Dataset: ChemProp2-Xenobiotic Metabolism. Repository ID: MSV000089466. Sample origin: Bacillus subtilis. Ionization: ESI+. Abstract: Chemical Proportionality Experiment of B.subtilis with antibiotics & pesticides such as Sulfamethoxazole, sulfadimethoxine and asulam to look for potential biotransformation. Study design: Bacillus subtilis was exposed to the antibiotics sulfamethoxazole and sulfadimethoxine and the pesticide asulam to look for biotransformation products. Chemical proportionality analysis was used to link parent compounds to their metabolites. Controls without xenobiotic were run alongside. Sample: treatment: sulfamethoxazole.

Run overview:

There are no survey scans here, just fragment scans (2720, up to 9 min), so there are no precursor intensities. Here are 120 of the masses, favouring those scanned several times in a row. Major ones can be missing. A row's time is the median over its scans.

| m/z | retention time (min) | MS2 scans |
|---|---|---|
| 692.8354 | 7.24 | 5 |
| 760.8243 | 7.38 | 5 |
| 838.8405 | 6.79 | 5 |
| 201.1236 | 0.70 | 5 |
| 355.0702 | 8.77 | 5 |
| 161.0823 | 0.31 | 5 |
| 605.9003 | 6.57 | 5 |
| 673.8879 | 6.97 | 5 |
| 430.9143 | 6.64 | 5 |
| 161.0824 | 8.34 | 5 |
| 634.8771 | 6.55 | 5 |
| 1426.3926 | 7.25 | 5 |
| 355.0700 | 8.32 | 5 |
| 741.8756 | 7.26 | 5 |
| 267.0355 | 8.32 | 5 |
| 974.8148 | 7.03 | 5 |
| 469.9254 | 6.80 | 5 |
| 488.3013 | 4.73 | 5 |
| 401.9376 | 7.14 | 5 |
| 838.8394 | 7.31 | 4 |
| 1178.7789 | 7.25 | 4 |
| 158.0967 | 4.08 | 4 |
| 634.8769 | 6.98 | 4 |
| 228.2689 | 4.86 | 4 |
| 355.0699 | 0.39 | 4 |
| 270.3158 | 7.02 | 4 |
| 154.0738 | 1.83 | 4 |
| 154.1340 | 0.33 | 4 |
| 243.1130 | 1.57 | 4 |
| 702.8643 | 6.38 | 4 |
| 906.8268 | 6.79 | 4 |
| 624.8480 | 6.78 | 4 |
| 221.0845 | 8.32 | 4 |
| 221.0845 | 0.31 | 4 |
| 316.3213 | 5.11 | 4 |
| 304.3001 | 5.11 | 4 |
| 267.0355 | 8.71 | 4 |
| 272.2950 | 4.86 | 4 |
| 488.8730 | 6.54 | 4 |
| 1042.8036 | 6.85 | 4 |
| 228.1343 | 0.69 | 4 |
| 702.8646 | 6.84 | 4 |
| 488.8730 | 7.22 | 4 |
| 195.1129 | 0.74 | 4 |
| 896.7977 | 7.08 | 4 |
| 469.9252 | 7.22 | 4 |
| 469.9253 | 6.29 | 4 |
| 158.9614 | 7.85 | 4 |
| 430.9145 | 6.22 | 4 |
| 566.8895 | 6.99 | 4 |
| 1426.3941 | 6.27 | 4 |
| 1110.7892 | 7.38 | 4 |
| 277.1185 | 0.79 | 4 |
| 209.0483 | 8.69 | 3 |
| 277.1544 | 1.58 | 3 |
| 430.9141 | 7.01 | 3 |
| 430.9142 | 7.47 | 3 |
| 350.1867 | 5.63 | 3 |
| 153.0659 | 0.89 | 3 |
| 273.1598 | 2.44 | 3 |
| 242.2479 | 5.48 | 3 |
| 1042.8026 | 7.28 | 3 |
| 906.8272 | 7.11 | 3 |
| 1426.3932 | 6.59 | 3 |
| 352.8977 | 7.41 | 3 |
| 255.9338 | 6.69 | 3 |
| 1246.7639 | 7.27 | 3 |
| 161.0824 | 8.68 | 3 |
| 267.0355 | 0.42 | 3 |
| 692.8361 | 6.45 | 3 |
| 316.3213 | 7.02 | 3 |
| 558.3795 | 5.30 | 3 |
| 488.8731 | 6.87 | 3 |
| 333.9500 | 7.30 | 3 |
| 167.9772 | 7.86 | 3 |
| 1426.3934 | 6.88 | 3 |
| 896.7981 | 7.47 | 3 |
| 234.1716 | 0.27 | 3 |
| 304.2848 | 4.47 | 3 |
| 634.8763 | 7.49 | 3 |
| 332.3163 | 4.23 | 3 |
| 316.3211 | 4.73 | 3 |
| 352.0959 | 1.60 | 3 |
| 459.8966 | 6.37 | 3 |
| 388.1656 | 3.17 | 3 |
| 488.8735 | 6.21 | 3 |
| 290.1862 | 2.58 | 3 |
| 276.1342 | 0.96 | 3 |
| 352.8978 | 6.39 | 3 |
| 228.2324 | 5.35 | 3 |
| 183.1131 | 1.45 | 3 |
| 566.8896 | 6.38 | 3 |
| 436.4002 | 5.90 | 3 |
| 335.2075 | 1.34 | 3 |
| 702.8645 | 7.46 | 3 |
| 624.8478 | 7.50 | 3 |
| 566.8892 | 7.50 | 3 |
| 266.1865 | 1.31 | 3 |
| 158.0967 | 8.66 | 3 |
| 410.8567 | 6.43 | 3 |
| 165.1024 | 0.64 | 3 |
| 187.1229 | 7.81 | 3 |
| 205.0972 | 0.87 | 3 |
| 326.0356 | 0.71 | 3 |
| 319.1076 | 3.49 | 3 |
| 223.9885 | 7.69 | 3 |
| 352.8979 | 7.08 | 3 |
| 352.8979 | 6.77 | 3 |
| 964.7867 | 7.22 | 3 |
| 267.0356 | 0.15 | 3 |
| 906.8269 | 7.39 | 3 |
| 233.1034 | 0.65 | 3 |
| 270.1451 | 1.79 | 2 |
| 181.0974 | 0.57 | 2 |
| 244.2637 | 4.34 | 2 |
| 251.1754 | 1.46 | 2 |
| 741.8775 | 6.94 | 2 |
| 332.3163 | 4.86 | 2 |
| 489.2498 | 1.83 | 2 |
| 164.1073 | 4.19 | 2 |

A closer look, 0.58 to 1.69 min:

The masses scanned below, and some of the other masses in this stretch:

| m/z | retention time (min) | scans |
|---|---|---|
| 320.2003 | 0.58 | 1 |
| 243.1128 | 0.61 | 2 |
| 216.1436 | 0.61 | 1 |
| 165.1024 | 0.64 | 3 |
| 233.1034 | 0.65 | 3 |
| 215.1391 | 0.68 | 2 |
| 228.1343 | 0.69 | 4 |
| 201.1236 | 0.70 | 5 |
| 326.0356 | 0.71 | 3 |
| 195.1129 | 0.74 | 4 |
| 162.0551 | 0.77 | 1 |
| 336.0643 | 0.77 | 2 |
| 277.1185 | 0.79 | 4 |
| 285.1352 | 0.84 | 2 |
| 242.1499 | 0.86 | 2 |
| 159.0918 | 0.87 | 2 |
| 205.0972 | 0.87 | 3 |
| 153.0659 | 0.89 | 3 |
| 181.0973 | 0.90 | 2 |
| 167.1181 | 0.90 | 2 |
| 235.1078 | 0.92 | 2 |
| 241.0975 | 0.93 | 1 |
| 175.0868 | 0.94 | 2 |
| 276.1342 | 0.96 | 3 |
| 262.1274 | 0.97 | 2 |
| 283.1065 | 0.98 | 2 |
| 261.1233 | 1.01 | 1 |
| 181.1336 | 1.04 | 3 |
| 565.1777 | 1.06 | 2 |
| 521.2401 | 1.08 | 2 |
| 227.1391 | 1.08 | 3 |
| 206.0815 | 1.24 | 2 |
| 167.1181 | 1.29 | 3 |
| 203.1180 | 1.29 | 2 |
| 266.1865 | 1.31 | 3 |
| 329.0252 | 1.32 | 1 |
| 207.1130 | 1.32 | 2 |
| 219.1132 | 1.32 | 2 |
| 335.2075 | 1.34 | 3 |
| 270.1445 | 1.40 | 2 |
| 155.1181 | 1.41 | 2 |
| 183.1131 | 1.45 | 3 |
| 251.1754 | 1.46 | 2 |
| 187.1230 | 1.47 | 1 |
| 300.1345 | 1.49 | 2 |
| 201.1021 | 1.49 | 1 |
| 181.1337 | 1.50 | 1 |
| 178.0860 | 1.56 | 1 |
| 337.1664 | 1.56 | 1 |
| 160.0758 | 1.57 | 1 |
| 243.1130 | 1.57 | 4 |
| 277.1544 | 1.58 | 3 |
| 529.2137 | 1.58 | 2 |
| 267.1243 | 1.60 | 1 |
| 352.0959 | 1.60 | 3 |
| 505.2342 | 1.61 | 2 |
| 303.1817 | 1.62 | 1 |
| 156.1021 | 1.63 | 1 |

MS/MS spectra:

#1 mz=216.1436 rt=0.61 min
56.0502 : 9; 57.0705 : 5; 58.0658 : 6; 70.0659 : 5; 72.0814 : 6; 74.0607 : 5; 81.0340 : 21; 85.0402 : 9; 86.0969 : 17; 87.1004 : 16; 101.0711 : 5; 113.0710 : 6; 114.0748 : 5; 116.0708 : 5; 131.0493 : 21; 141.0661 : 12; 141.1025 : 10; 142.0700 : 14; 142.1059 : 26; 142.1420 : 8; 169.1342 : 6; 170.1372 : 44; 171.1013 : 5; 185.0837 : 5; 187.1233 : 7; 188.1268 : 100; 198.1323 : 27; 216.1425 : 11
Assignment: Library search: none. No confident formula. Losses from the precursor: H2O to 198.1323, CH2O2 to 170.1372, C5H7NO3 to 87.1004. Small ions: 113.0710 C5H9N2O+, 86.0969 C5H12N+, 74.0607 C3H8NO+, 72.0814 C4H10N+.

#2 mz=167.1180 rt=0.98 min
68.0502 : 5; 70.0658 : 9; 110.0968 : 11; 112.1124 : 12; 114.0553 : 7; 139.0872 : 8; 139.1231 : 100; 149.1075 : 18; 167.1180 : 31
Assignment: The ion is C9H15N2O+.
Peak assignments:
  68.0502 C4H6N+ (C5H9NO lost)
  70.0658 C4H8N+ (C5H7NO lost)
  110.0968 C7H12N+ (C2H3NO lost)
  112.1124 C7H14N+ (C2HNO lost)
  139.0872 C7H11N2O+ (C2H4 lost)
  139.1231 C8H15N2+ (CO lost)
  149.1075 C9H13N2+ (H2O lost)
  167.1180 precursor

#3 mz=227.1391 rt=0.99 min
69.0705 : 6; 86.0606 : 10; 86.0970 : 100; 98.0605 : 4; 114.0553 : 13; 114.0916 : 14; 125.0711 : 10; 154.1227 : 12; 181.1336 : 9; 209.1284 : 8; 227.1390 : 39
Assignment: Likely formula C11H18N2O3 ([M+H]+, ion C11H19N2O3+). Likely class: Carboxylic acids and derivatives.
Peak assignments:
  69.0705 C5H9+ (C6H10N2O3 lost)
  86.0606 C4H8NO+ (C7H11NO2 lost)
  86.0970 C5H12N+ (C6H7NO3 lost)
  98.0605 C5H8NO+ (C6H11NO2 lost)
  114.0553 C5H8NO2+ (C6H11NO lost)
  114.0916 C6H12NO+ (C5H7NO2 lost)
  125.0711 C6H9N2O+ (C5H10O2 lost)
  154.1227 C9H16NO+ (C2H3NO2 lost)
  181.1336 C10H17N2O+ (CH2O2 lost)
  209.1284 C11H17N2O2+ (H2O lost)
  227.1390 precursor
Possible structures for C11H18N2O3 [M+H]+ (probability):
  cyclo(L-Leu-L-4-Hyp), CC(C)CC1NC(=O)C2CC(O)CN2C1=O 15%
  CC(C)CC1NC(=O)C2C(O)CCN2C1=O 11%
  CCC(C)C1NC(=O)C2CC(O)CN2C1=O 6%
  CCC(C)C1NC(=O)C2C(O)CCN2C1=O 4%
  CC(C)CC1N=C(O)C2CCC(O)N2C1=O 3%
  not listed 61%

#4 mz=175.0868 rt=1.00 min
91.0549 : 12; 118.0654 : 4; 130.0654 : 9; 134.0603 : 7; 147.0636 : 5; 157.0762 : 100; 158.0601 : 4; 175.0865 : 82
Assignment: The ion is C10H11N2O+. May be an in-source fragment.
Peak assignments:
  91.0549 C7H7+ (C3H4N2O lost)
  118.0654 C8H8N+ (C2H3NO lost)
  130.0654 C9H8N+ (CH3NO lost)
  134.0603 C8H8NO+ (C2H3N lost)
  157.0762 C10H9N2+ (H2O lost)
  158.0601 C10H8NO+ (NH3 lost)
  175.0865 precursor

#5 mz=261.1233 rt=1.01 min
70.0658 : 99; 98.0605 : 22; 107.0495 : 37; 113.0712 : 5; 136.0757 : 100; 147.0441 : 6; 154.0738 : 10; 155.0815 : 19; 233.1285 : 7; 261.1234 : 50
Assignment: [M+H]+ of cyclo(tyrosyl-prolyl) (C14H16N2O3); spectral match. O=C1C(Cc2ccc(O)cc2)N=C(O)C2CCCN12. Class: Organic acids and derivatives > Carboxylic acids and derivatives.
Peak assignments:
  70.0658 C4H8N+ pyrrolinium (proline/pyrrolidine immonium)
  98.0605 C5H8NO+ (C9H9NO2 lost)
  107.0495 C7H7O+ hydroxybenzyl
  113.0712 C5H9N2O+ (C9H8O2 lost)
  136.0757 C8H10NO+ tyrosine immonium
  147.0441 C9H7O2+ (C5H10N2O lost)
  154.0738 C7H10N2O2+•
  155.0815 C7H11N2O2+ (*C1N=C(O)C2CCCN2C1=O)
  233.1285 C13H17N2O2+ (CO lost)
  261.1234 precursor

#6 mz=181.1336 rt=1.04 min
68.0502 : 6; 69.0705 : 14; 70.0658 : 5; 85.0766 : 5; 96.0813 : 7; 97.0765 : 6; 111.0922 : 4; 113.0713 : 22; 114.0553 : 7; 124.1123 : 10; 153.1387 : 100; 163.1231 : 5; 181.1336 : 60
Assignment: The ion is C10H17N2O+. Likely class: Carboxylic acids and derivatives.
Peak assignments:
  68.0502 C4H6N+ (C6H11NO lost)
  69.0705 C5H9+ (C5H8N2O lost)
  70.0658 C4H8N+ (C6H9NO lost)
  85.0766 C4H9N2+ (C6H8O lost)
  96.0813 C6H10N+ (C4H7NO lost)
  97.0765 C5H9N2+ (C5H8O lost)
  111.0922 C6H11N2+ (C4H6O lost)
  113.0713 C5H9N2O+ (C5H8 lost)
  124.1123 C8H14N+ (C2H3NO lost)
  153.1387 C9H17N2+ (CO lost)
  163.1231 C10H15N2+ (H2O lost)
  181.1336 precursor

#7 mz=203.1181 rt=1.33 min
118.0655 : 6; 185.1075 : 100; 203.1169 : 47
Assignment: The ion is C12H15N2O+.
Peak assignments:
  118.0655 C8H8N+ (C4H7NO lost)
  185.1075 C12H13N2+ (H2O lost)
  203.1169 precursor

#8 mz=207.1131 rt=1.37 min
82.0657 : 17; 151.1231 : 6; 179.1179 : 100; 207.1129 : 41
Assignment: The ion is C11H15N2O2+.
Peak assignments:
  82.0657 C5H8N+ (C6H7NO2 lost)
  151.1231 C9H15N2+ (C2O2 lost)
  179.1179 C10H15N2O+ (CO lost)
  207.1129 precursor
Possible structures for C11H16N2O3 [M+H-H2O]+ (probability):
  O=C(O)C1CCCN1C(=O)C1=NCCCC1 (in silico) 13%
  not listed 87%

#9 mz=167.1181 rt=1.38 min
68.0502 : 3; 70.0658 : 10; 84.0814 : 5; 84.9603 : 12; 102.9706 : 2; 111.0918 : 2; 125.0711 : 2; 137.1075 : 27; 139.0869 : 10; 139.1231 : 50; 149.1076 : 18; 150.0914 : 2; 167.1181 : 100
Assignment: The ion is C9H15N2O+.
Peak assignments:
  68.0502 C4H6N+ (C5H9NO lost)
  70.0658 C4H8N+ (C5H7NO lost)
  84.0814 C5H10N+ (C4H5NO lost)
  111.0918 C6H11N2+ (C3H4O lost)
  125.0711 C6H9N2O+ (C3H6 lost)
  137.1075 C8H13N2+ (CH2O lost)
  139.0869 C7H11N2O+ (C2H4 lost)
  139.1231 C8H15N2+ (CO lost)
  149.1076 C9H13N2+ (H2O lost)
  150.0914 C9H12NO+ (NH3 lost)
  167.1181 precursor

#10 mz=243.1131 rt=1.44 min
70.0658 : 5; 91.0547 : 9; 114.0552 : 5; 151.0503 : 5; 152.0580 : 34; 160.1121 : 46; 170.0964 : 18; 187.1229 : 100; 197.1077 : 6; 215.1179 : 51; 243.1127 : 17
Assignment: The ion is C14H15N2O2+.
Peak assignments:
  70.0658 C4H8N+ (C10H7NO2 lost)
  91.0547 C7H7+ (C7H8N2O2 lost)
  114.0552 C5H8NO2+ (C9H7N lost)
  151.0503 C7H7N2O2+ (C7H8 lost)
  152.0580 C7H8N2O2+•
  160.1121 C11H14N+ (C3HNO2 lost)
  170.0964 C12H12N+ (C2H3NO2 lost)
  187.1229 C12H15N2+ (C2O2 lost)
  197.1077 C13H13N2+ (CH2O2 lost)
  215.1179 C13H15N2O+ (CO lost)
  243.1127 precursor

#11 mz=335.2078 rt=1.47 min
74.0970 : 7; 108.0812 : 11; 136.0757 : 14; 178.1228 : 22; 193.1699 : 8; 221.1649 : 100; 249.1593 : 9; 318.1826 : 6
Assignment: Best ion formula, uncertain: C17H27N4O3+.
Peak assignments:
  74.0970 C4H12N+
  108.0812 C7H10N+
  136.0757 C8H10NO+ (C9H17N3O2 lost)
  178.1228 C11H16NO+ (C6H11N3O2 lost)
  193.1699 C12H21N2+ (C5H6N2O3 lost)
  221.1649 C13H21N2O+ (C4H6N2O2 lost)
  249.1593 C14H21N2O2+ (C3H6N2O lost)
  318.1826 C17H24N3O3+ (NH3 lost)

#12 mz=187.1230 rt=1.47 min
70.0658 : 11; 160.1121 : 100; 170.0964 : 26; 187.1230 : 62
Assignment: The ion is C12H15N2+.
Peak assignments:
  70.0658 C4H8N+ (C8H7N lost)
  160.1121 C11H14N+ (HCN lost)
  170.0964 C12H12N+ (NH3 lost)
  187.1230 precursor

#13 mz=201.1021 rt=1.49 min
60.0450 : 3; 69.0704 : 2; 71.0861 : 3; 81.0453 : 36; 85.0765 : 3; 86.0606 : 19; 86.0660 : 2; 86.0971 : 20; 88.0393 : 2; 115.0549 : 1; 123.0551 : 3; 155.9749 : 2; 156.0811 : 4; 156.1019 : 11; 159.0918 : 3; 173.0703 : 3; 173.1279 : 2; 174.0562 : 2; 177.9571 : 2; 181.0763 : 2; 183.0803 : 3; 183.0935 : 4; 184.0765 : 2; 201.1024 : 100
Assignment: Likely formula C12H12N2O ([M+H]+, ion C12H13N2O+).
Peak assignments:
  60.0450 C2H6NO+ (C10H7N lost)
  69.0704 C5H9+ (C7H4N2O lost)
  81.0453 C4H5N2+ (C8H8O lost)
  85.0765 C4H9N2+ (C8H4O lost)
  86.0606 C4H8NO+ (C8H5N lost)
  115.0549 C9H7+ (C3H6N2O lost)
  123.0551 C6H7N2O+ (C6H6 lost)
  156.0811 C11H10N+ (CH3NO lost)
  159.0918 C10H11N2+ (C2H2O lost)
  184.0765 C12H10NO+ (NH3 lost)
  201.1024 precursor
Possible structures for C12H12N2O [M+H]+ (probability):
  O=C(CCc1cnc[nH]1)c1ccccc1 (in silico) 16%
  not listed 84%

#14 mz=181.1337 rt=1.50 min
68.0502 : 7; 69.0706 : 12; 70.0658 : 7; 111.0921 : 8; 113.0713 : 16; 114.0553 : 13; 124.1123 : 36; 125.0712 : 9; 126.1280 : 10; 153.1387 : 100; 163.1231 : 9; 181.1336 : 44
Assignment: The ion is C10H17N2O+.
Peak assignments:
  68.0502 C4H6N+ (C6H11NO lost)
  69.0706 C5H9+ (C5H8N2O lost)
  70.0658 C4H8N+ (C6H9NO lost)
  111.0921 C6H11N2+ (C4H6O lost)
  113.0713 C5H9N2O+ (C5H8 lost)
  124.1123 C8H14N+ (C2H3NO lost)
  125.0712 C6H9N2O+ (C4H8 lost)
  126.1280 C8H16N+ (C2HNO lost)
  153.1387 C9H17N2+ (CO lost)
  163.1231 C10H15N2+ (H2O lost)
  181.1336 precursor

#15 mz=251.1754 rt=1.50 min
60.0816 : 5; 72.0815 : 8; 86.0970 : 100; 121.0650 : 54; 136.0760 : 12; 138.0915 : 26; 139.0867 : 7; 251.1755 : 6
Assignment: Likely formula C14H22N2O2 ([M+H]+, ion C14H23N2O2+). Likely class: Carboxylic acids and derivatives.
Peak assignments:
  60.0816 C3H10N+ (C11H13NO2 lost)
  72.0815 C4H10N+ (C10H13NO2 lost)
  86.0970 C5H12N+ (C9H11NO2 lost)
  121.0650 C8H9O+ (C6H14N2O lost)
  136.0760 C8H10NO+ (C6H13NO lost)
  138.0915 C8H12NO+ (C6H11NO lost)
  139.0867 C7H11N2O+ (C7H12O lost)
  251.1755 precursor

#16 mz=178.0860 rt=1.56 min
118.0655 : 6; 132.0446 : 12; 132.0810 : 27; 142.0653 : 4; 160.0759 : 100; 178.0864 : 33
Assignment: Likely formula C10H11NO2 ([M+H]+, ion C10H12NO2+).
Peak assignments:
  118.0655 C8H8N+ (C2H4O2 lost)
  132.0446 C8H6NO+ (C2H6O lost)
  132.0810 C9H10N+ (CH2O2 lost)
  142.0653 C10H8N+ (2 H2O lost)
  160.0759 C10H10NO+ (H2O lost)
  178.0864 precursor
Possible structures for C10H11NO2 [M+H]+ (probability):
  3-(2-hydroxyethyl)-1,3-dihydroindol-2-one, O=C1Nc2ccccc2C1CCO 9%
  3-hydroxy-1,3,4,5-tetrahydro-1-benzazepin-2-one, O=C1Nc2ccccc2CCC1O 8%
  3a-Hydroxyfuroindoline, OC12CCOC1Nc1ccccc12 4%
  CC1c2ccccc2NC(=O)C1O (in silico) 3%
  not listed 76%

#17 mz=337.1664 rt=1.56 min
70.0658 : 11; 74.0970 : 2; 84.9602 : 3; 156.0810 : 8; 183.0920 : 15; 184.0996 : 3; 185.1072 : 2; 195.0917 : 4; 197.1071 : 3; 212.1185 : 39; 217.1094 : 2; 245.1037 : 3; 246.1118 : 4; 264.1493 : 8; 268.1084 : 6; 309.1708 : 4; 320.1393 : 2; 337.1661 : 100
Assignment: Likely formula C19H20N4O2 ([M+H]+, ion C19H21N4O2+). Likely class: Carboxylic acids and derivatives.
Peak assignments:
  70.0658 C4H8N+
  74.0970 C4H12N+
  156.0810 C11H10N+ (C8H11N3O2 lost)
  183.0920 C12H11N2+ (C7H10N2O2 lost)
  185.1072 C12H13N2+ (C7H8N2O2 lost)
  195.0917 C13H11N2+ (C6H10N2O2 lost)
  197.1071 C13H13N2+ (C6H8N2O2 lost)
  212.1185 C13H14N3+ (C6H7NO2 lost)
  217.1094 C11H13N4O+ (C8H8O lost)
  245.1037 C12H13N4O2+ (C7H8 lost)
  246.1118 C12H14N4O2+•
  264.1493 C17H18N3+ (C2H3NO2 lost)
  268.1084 C15H14N3O2+ (C4H7N lost)
  309.1708 C18H21N4O+ (CO lost)
  320.1393 C19H18N3O2+ (NH3 lost)
  337.1661 precursor
Possible structures for C19H20N4O2 [M+H]+ (probability):
  O=C1C2Cc3[nH]cnc3C(Cc3ccccc3)N2C(=O)C2CCCN12 (in silico) 11%
  O=C1NC(Cc2ncn3c2CCc2ccccc2-3)C(=O)N2CCCC12 (in silico) 4%
  not listed 85%

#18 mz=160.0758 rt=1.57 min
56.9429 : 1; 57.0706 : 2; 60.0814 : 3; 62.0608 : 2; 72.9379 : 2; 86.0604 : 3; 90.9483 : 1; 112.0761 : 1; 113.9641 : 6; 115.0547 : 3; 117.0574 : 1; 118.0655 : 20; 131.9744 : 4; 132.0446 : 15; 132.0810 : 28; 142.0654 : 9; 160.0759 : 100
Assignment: The ion is C10H10NO+.
Peak assignments:
  115.0547 C9H7+ (CH3NO lost)
  118.0655 C8H8N+ (C2H2O lost)
  132.0446 C8H6NO+ (C2H4 lost)
  132.0810 C9H10N+ (CO lost)
  142.0654 C10H8N+ (H2O lost)
  160.0759 precursor

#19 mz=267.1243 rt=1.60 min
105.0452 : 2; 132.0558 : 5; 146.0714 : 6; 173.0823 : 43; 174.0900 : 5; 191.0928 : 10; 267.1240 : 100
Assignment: Likely formula C15H14N4O ([M+H]+, ion C15H15N4O+).
Peak assignments:
  105.0452 C6H5N2+ (C9H10N2O lost)
  132.0558 C7H6N3+ (C8H9NO lost)
  146.0714 C8H8N3+ (C7H7NO lost)
  173.0823 C9H9N4+ (C6H6O lost)
  174.0900 C9H10N4+•
  191.0928 C9H11N4O+ (C6H4 lost)
  267.1240 precursor

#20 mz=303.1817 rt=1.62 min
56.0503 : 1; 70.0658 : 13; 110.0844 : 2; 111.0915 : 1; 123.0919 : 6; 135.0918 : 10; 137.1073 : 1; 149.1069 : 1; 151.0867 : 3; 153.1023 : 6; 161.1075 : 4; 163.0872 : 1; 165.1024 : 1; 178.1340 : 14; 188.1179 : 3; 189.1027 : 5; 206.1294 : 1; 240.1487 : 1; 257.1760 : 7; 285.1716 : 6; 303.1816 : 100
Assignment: The ion is C16H23N4O2+.
Peak assignments:
  56.0503 C3H6N+
  70.0658 C4H8N+
  111.0915 C6H11N2+ (C10H12N2O2 lost)
  123.0919 C7H11N2+ (C9H12N2O2 lost)
  135.0918 C8H11N2+ (C8H12N2O2 lost)
  137.1073 C8H13N2+ (C8H10N2O2 lost)
  149.1069 C9H13N2+ (C7H10N2O2 lost)
  151.0867 C8H11N2O+ (C8H12N2O lost)
  153.1023 C8H13N2O+ (C8H10N2O lost)
  161.1075 C10H13N2+ (C6H10N2O2 lost)
  163.0872 C9H11N2O+ (C7H12N2O lost)
  165.1024 C9H13N2O+ (C7H10N2O lost)
  178.1340 C10H16N3+ (C6H7NO2 lost)
  188.1179 C11H14N3+ (C5H9NO2 lost)
  189.1027 C11H13N2O+ (C5H10N2O lost)
  206.1294 C11H16N3O+ (C5H7NO lost)
  257.1760 C15H21N4+ (CH2O2 lost)
  285.1716 C16H21N4O+ (H2O lost)
  303.1816 precursor

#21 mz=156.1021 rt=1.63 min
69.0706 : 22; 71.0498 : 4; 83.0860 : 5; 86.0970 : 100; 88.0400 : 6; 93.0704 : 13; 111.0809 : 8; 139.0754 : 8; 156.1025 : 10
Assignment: The ion is C8H14NO2+.
Peak assignments:
  69.0706 C5H9+ (C3H5NO2 lost)
  71.0498 C4H7O+ (C4H7NO lost)
  83.0860 C6H11+ (C2H3NO2 lost)
  86.0970 C5H12N+ (C3H2O2 lost)
  88.0400 C3H6NO2+ (C5H8 lost)
  93.0704 C7H9+ (CH5NO2 lost)
  111.0809 C7H11O+ (CH3NO lost)
  139.0754 C8H11O2+ (NH3 lost)
  156.1025 precursor

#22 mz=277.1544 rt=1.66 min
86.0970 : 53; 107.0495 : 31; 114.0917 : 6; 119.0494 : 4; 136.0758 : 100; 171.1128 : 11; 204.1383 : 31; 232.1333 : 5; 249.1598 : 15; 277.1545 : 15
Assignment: Neutral formula C15H20N2O3 ([M+H]+); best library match Cyclo(Tyr-Leu), SMILES c1(O)ccc(CC2NC(=O)C(CC(C)C)NC2=O)cc1. No standard was run, so an isomer is possible. (Organic acids and derivatives > Carboxylic acids and derivatives).
Peak assignments:
  86.0970 C5H12N+ (C10H9NO3 lost)
  107.0495 C7H7O+ (C8H14N2O2 lost)
  114.0917 C6H12NO+ (C9H9NO2 lost)
  119.0494 C8H7O+ (C7H14N2O2 lost)
  136.0758 C8H10NO+ (C7H11NO2 lost)
  171.1128 C8H15N2O2+ (C7H6O lost)
  204.1383 C13H18NO+ (C2H3NO2 lost)
  232.1333 C14H18NO2+ (CH3NO lost)
  249.1598 C14H21N2O2+ (CO lost)
  277.1545 precursor

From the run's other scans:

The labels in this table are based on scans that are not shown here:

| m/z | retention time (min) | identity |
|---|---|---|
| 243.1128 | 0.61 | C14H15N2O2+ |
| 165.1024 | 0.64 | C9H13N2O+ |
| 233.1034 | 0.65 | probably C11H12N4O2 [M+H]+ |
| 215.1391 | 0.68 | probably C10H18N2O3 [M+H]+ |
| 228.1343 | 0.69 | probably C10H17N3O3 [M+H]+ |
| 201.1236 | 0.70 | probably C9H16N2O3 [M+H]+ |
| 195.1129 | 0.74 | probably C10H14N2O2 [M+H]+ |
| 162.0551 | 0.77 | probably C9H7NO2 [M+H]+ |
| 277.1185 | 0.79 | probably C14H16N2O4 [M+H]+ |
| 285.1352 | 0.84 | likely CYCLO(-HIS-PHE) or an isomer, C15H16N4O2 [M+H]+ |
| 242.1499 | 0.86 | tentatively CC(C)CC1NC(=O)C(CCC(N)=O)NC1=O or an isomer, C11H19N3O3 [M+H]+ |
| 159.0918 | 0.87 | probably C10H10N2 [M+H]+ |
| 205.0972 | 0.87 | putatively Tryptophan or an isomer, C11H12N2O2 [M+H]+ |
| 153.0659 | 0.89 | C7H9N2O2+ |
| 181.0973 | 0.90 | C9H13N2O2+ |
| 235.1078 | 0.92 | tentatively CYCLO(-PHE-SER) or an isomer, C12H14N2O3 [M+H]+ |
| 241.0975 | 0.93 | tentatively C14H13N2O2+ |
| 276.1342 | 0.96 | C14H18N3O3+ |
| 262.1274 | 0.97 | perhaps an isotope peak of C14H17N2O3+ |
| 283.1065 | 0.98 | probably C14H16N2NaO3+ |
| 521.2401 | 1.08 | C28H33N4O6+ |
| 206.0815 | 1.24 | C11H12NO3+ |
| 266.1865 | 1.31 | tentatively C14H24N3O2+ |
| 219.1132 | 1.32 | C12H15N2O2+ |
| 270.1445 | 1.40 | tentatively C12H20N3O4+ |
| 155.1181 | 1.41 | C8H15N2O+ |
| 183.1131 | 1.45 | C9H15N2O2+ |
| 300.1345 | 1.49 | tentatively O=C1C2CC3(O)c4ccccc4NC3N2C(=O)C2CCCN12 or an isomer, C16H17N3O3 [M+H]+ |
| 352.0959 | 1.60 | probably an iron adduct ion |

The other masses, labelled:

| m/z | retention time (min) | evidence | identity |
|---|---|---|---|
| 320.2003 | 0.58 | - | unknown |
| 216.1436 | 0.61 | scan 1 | unknown |
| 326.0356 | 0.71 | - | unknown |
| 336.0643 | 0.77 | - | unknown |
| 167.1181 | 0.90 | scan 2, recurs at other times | C9H15N2O+ (perhaps background, or a peak's tail) |
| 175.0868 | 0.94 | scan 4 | C10H11N2O+ |
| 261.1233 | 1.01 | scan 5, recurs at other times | putatively cyclo(tyrosyl-prolyl), C14H16N2O3 [M+H]+ (perhaps background, or a peak's tail) |
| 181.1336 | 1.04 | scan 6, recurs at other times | C10H17N2O+ (perhaps background, or a peak's tail) |
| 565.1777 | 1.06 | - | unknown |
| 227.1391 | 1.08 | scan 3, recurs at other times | probably C11H18N2O3 [M+H]+ (perhaps background, or a peak's tail) |
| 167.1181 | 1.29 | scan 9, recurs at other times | C9H15N2O+ (perhaps background, or a peak's tail) |
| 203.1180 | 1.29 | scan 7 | C12H15N2O+ |
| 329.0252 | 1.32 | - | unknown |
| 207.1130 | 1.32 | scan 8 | C11H15N2O2+ |
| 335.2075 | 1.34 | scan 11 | tentatively C17H27N4O3+ |
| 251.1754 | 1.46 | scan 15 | probably C14H22N2O2 [M+H]+ |
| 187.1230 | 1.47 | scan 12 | C12H15N2+ |
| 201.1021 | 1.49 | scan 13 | probably C12H12N2O [M+H]+ |
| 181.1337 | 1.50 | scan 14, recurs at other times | C10H17N2O+ (perhaps background, or a peak's tail) |
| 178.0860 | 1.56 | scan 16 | probably C10H11NO2 [M+H]+ |
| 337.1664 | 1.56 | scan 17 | probably C19H20N4O2 [M+H]+ |
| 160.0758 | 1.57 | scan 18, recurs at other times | C10H10NO+ (perhaps background, or a peak's tail) |
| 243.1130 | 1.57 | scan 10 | C14H15N2O2+ |
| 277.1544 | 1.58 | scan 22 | putatively Cyclo(Tyr-Leu) or an isomer, C15H20N2O3 [M+H]+ |
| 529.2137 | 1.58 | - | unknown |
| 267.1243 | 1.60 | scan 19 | probably C15H14N4O [M+H]+ |
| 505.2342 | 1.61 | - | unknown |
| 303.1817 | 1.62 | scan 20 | C16H23N4O2+ |
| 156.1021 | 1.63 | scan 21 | C8H14NO2+ |